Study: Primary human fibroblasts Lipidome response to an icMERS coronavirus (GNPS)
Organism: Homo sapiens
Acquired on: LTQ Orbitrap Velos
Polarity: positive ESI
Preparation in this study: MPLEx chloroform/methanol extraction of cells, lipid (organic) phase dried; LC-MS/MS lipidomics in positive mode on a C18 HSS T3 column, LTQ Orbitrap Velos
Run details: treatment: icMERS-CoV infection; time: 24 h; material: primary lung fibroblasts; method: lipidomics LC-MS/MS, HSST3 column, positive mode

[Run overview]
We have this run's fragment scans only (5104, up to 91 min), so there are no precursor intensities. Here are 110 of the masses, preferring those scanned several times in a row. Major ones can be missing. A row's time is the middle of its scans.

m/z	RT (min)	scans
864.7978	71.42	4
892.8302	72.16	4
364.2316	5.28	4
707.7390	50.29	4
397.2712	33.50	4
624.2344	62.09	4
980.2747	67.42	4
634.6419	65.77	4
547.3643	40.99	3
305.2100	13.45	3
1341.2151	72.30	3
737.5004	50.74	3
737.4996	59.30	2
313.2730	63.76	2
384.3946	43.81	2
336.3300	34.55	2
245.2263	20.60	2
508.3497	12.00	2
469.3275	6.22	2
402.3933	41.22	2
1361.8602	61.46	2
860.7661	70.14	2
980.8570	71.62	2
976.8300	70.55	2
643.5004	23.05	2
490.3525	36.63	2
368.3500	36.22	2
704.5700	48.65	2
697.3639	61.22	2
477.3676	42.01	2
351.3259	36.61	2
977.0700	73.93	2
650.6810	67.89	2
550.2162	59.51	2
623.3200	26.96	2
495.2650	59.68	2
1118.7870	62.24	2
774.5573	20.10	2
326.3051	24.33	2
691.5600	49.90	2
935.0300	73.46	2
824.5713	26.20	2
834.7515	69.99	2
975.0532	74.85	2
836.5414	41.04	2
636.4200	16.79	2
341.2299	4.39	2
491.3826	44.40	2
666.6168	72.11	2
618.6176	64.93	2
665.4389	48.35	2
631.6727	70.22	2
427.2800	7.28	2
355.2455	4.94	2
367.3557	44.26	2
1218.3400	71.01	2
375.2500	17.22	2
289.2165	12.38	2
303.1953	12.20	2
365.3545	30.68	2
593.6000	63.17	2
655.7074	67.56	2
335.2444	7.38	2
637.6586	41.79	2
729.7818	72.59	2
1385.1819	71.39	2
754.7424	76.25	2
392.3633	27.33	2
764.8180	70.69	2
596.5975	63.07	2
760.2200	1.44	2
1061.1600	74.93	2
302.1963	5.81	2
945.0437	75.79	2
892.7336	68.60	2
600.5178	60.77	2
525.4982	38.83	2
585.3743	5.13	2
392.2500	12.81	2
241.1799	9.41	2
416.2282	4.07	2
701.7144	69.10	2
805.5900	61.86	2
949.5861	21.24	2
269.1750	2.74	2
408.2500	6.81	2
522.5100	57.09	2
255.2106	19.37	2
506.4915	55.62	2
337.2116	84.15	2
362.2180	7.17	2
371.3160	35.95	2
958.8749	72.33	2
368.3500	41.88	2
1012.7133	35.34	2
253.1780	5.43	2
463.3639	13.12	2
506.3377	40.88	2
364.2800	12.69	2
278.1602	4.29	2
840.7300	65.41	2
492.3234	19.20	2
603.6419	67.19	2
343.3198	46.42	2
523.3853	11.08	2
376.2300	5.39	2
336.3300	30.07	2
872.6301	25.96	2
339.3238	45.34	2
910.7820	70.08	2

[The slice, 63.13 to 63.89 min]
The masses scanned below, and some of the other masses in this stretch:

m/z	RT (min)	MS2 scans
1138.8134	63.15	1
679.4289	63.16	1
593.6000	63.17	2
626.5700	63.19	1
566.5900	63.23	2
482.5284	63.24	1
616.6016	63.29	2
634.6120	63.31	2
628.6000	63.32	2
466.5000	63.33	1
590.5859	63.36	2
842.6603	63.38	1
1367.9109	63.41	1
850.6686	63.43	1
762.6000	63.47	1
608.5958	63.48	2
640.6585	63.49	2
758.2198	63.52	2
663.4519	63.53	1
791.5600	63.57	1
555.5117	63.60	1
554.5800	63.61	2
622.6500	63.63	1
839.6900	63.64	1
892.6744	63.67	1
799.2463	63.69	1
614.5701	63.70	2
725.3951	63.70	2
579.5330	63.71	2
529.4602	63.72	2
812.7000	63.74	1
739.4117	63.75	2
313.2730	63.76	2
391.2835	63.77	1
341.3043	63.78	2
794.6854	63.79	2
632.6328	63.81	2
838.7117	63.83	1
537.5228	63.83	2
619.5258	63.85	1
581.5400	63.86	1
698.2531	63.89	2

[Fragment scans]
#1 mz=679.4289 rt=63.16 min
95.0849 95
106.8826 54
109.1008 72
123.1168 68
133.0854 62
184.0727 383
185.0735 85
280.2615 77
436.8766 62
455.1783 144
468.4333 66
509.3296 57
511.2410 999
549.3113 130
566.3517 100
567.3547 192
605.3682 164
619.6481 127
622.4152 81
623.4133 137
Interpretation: Low-mass fragments fit 123.1168 C9H15+, 109.1008 C8H13+, 95.0849 C7H11+. Formula: undetermined. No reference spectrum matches.

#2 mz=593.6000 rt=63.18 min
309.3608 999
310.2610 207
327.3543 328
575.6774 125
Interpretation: Composition C38H77N2O2+; not identified further. A better scan would help confirm this. Some main peaks are unassigned, so the spectrum may be mixed.

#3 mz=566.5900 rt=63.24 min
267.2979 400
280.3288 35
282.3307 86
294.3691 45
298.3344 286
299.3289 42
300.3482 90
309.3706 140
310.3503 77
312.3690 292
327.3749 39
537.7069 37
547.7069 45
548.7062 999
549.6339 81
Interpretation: Composition C37H76NO2+; not identified further. A better scan would help confirm this. Some main peaks are unassigned, so the spectrum may be mixed.

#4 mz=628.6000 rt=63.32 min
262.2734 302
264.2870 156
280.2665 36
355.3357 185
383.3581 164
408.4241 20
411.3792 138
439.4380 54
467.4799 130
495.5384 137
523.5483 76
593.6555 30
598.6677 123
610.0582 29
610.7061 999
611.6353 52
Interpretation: Composition C42H78NO2+; not identified further. A better scan would help confirm this. Some main peaks are unassigned, so the spectrum may be mixed.

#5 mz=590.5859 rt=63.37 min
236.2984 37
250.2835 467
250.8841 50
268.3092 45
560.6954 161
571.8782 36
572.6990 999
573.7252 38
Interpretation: Composition C39H76NO2+; not identified further. A better scan would help confirm this. Some main peaks are unassigned, so the spectrum may be mixed.

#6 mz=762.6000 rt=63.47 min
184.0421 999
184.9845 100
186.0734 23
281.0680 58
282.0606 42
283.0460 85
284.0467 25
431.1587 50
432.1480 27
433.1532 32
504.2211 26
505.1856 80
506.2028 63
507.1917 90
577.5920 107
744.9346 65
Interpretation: Ion formula probably C42H85NO8P+. Class: Glycerophospholipids.
Assigned peaks:
  184.9845 C3H6O7P+
  577.5920 C39H77O2+

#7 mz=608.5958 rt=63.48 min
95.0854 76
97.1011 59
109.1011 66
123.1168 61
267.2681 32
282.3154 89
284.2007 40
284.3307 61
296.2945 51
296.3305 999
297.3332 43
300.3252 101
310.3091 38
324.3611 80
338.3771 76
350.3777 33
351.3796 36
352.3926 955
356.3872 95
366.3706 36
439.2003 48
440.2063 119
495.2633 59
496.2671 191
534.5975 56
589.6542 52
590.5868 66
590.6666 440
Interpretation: Likely formula C39H77NO3 ([M+H]+, ion C39H78NO3+).
Assigned peaks:
  95.0854 C7H11+
  97.1011 C7H13+
  109.1011 C8H13+
  123.1168 C9H15+
  282.3154 C19H40N+
  284.3307 C19H42N+
  296.2945 C19H38NO+
  296.3305 C20H42N+
  300.3252 C19H42NO+
  324.3611 C22H46N+
  338.3771 C23H48N+
  352.3926 C24H50N+
  356.3872 C23H50NO+
  534.5975 C37H76N+
  590.5868 C39H76NO2+

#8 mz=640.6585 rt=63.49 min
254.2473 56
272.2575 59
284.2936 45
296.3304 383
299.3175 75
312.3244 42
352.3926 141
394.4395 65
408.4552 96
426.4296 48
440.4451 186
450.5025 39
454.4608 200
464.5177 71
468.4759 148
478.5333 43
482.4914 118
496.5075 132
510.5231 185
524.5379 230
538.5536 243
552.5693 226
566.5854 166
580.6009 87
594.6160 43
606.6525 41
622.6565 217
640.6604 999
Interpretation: Losses from the precursor: C2H6O to 594.6160. Ranked ion formulas (unconfirmed): C41H86NO3+, score 0.40. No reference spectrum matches.

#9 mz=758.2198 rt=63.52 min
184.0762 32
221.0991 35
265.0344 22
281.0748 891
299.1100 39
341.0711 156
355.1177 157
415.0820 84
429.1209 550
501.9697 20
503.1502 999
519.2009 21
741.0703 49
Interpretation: Likely siloxane background ion. A better scan would help confirm this.

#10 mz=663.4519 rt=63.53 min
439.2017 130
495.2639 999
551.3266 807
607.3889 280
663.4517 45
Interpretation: Likely Tris(2,4-di-tert-butylphenyl)phosphate, CC(C)(C)c1ccc(OP(=O)(Oc2ccc(C(C)(C)C)cc2C(C)(C)C)Oc2ccc(C(C)(C)C)cc2C(C)(C)C)c(C(C)(C)C)c1 or a close isomer (C42H63O4P, [M+H]+). Class: Organic phosphoric acids and derivatives.
Assigned peaks:
  439.2017 C26H32O4P+
  495.2639 C30H40O4P+
  551.3266 C34H48O4P+
  607.3889 C38H56O4P+
  663.4517 C42H64O4P+ (precursor)
Candidates for C42H63O4P [M+H]+, with the chance of each:
  40% Tris(2,4-di-tert-butylphenyl)phosphate, CC(C)(C)c1ccc(OP(=O)(Oc2ccc(C(C)(C)C)cc2C(C)(C)C)Oc2ccc(C(C)(C)C)cc2C(C)(C)C)c(C(C)(C)C)c1
  4% tris(3,5-ditert-butylphenyl) phosphate, CC(C)(C)c1cc(OP(=O)(Oc2cc(C(C)(C)C)cc(C(C)(C)C)c2)Oc2cc(C(C)(C)C)cc(C(C)(C)C)c2)cc(C(C)(C)C)c1
  56% none of these

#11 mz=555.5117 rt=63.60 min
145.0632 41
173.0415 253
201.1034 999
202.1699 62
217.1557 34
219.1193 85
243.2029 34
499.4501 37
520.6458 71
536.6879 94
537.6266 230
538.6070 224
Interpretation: Ranked ion formulas (unconfirmed): C33H67N2O4+, score 0.08. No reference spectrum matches.

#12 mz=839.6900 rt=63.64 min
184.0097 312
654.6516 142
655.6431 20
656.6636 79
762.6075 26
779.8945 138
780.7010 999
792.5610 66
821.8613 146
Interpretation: Ion formula probably C47H95N2NaO6P+. What was isolated is the M+2 isotope of that ion.

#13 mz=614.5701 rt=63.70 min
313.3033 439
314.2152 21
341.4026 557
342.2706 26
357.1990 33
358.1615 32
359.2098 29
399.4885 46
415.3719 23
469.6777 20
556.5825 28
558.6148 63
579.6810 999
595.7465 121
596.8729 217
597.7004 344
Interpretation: Ion formula probably C37H76NO5+. A better scan would help confirm this. Some main peaks are unassigned, so the spectrum may be mixed.

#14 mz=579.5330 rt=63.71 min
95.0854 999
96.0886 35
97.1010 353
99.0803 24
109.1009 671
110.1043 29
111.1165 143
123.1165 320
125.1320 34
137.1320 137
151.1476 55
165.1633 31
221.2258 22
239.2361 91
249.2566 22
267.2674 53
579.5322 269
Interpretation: Ion formula probably C37H71O4+.
Assigned peaks:
  95.0854 C7H11+
  97.1010 C7H13+
  109.1009 C8H13+
  111.1165 C8H15+
  123.1165 C9H15+
  137.1320 C10H17+
  151.1476 C11H19+
  239.2361 C16H31O+
  267.2674 C18H35O+
  579.5322 C37H71O4+ (precursor)

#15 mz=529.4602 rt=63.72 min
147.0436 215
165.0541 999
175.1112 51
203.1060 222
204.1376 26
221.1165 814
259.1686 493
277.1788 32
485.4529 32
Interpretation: [M+H]+ of C35H60O3; a weak lead is CCCCCCCCCCCCCCCCCCOC(=O)C=Cc1cc(C(C)(C)C)c(O)c(C(C)(C)C)c1 or something close to it. Class: Fatty Acyls.
Assigned peaks:
  147.0436 C9H7O2+
  165.0541 C9H9O3+
  175.1112 C12H15O+
  203.1060 C13H15O2+
  221.1165 C13H17O3+
  259.1686 C17H23O2+
Candidates for C35H60O3 [M+H]+, with the chance of each:
  40% CCCCCCCCCCCCCCCCCCOC(=O)C=Cc1cc(C(C)(C)C)c(O)c(C(C)(C)C)c1
  60% none of these

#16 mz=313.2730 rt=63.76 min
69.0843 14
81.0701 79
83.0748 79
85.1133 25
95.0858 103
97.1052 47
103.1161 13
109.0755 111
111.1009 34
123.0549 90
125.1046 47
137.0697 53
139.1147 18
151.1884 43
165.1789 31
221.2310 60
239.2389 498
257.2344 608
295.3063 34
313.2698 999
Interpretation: Low-mass fragments fit 109.0755 C6H9N2+, 95.0858 C7H11+, 81.0701 C6H9+. Formula: undetermined. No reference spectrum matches.

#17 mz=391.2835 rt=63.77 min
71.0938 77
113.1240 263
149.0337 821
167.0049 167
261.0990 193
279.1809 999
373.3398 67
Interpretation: Ion formula probably C24H39O4+. A better scan would help confirm this. Some main peaks are unassigned, so the spectrum may be mixed.

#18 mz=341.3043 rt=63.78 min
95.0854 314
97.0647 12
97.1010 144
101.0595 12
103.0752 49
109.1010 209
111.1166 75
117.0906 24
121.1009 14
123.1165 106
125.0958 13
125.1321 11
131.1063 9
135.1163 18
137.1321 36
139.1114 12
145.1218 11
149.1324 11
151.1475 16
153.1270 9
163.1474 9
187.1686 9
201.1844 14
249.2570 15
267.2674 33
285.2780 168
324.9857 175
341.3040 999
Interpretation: Likely the lipid MG 18:0 (C21H42O4, [M+H-H2O]+).
Assigned peaks:
  95.0854 C7H11+
  97.1010 C7H13+
  103.0752 C5H11O2+
  109.1010 C8H13+
  111.1166 C8H15+
  117.0906 C6H13O2+
  121.1009 C9H13+
  123.1165 C9H15+
  125.0958 C8H13O+
  135.1163 C10H15+
  137.1321 C10H17+
  151.1475 C11H19+
  201.1844 C12H25O2+
  249.2570 C18H33+
  267.2674 C18H35O+
  285.2780 C18H37O2+
  341.3040 C21H41O3+ (precursor)

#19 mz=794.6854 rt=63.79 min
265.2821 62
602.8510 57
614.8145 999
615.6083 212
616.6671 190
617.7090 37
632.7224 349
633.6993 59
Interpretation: Ion formula probably C48H92NO7+. Some main peaks are unassigned, so the spectrum may be mixed.

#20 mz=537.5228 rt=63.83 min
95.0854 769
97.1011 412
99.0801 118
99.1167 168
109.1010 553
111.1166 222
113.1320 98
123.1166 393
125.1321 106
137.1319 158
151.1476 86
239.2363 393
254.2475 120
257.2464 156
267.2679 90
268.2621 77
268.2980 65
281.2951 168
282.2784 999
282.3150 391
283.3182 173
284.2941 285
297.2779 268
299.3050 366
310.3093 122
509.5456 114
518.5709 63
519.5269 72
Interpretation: Low-mass fragments fit 151.1476 C11H19+, 137.1319 C10H17+, 125.1321 C9H17+, 123.1166 C9H15+, 113.1320 C8H17+, 111.1166 C8H15+, 109.1010 C8H13+, 99.1167 C7H15+, 97.1011 C7H13+, 95.0854 C7H11+. Formula: undetermined. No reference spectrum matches.

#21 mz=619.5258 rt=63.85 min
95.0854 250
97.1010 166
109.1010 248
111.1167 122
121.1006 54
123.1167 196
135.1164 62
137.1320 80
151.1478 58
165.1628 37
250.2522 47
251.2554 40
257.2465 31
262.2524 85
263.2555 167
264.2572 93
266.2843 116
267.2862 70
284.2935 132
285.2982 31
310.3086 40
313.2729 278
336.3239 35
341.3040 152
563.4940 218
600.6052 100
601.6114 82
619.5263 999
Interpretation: Ion formula probably C37H72NaO5+.
Assigned peaks:
  95.0854 C7H11+
  97.1010 C7H13+
  109.1010 C8H13+
  111.1167 C8H15+
  121.1006 C9H13+
  123.1167 C9H15+
  135.1164 C10H15+
  137.1320 C10H17+
  151.1478 C11H19+
  165.1628 C12H21+
  257.2465 C16H33O2+
  313.2729 C19H37O3+
  341.3040 C21H41O3+
  619.5263 C37H72NaO5+ (precursor)

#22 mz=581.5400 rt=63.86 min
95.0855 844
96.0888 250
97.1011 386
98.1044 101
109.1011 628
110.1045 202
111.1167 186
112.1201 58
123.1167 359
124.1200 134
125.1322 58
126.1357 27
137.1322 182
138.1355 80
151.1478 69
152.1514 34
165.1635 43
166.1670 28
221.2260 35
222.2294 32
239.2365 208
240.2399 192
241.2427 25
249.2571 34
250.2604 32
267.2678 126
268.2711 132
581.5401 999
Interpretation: Low-mass fragments fit 165.1635 C12H21+, 151.1478 C11H19+, 137.1322 C10H17+, 125.1322 C9H17+, 123.1167 C9H15+, 111.1167 C8H15+, 109.1011 C8H13+, 97.1011 C7H13+, 95.0855 C7H11+. Formula: undetermined. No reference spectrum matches.

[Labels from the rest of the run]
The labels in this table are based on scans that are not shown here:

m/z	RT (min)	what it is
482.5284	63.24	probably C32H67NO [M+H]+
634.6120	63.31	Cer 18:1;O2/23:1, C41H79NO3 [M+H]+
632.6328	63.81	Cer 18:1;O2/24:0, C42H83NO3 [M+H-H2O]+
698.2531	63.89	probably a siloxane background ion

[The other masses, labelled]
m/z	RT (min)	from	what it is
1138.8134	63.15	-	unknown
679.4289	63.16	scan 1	unknown
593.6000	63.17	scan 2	probably C38H77N2O2+ (the spectrum may be mixed)
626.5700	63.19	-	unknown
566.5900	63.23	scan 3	probably C37H76NO2+ (the spectrum may be mixed)
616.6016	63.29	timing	probably [M+H-H2O]+ of the molecule that gives 634.6120 (Cer 18:1;O2/23:1)
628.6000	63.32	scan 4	probably C42H78NO2+ (the spectrum may be mixed)
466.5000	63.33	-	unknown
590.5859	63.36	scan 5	probably C39H76NO2+ (the spectrum may be mixed)
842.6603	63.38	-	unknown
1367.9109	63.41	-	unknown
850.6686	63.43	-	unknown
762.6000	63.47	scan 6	tentatively C42H85NO8P+
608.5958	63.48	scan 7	probably C39H77NO3 [M+H]+
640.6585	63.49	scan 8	unknown
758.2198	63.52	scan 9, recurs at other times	probably a siloxane background ion (perhaps background, or a peak's tail)
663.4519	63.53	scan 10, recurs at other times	likely Tris(2,4-di-tert-butylphenyl)phosphate or an isomer, C42H63O4P [M+H]+, usually a lab contaminant (perhaps background, or a peak's tail)
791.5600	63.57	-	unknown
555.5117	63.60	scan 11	unknown
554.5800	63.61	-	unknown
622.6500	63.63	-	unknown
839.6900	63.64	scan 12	perhaps an isotope peak of C47H95N2NaO6P+
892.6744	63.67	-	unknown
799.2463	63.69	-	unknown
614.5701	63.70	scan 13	tentatively C37H76NO5+ (the spectrum may be mixed)
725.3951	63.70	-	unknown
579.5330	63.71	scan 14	tentatively C37H71O4+
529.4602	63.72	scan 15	tentatively CCCCCCCCCCCCCCCCCCOC(=O)C=Cc1cc(C(C)(C)C)c(O)c(C(C)(C)C)c1 or an isomer, C35H60O3 [M+H]+, usually a lab contaminant
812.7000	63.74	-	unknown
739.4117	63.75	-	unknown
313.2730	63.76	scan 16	unknown
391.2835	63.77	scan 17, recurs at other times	tentatively C24H39O4+ (the spectrum may be mixed) (perhaps background, or a peak's tail)
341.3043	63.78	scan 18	likely MG 18:0, C21H42O4 [M+H-H2O]+
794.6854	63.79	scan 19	tentatively C48H92NO7+ (the spectrum may be mixed)
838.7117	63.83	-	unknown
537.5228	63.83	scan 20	unknown
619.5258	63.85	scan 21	tentatively C37H72NaO5+
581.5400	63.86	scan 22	unknown

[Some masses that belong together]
- At 63.31 min, 2 masses probably come from one molecule, Cer 18:1;O2/23:1 (C41H79NO3): 634.6120 [M+H]+ and 616.6016 [M+H-H2O]+.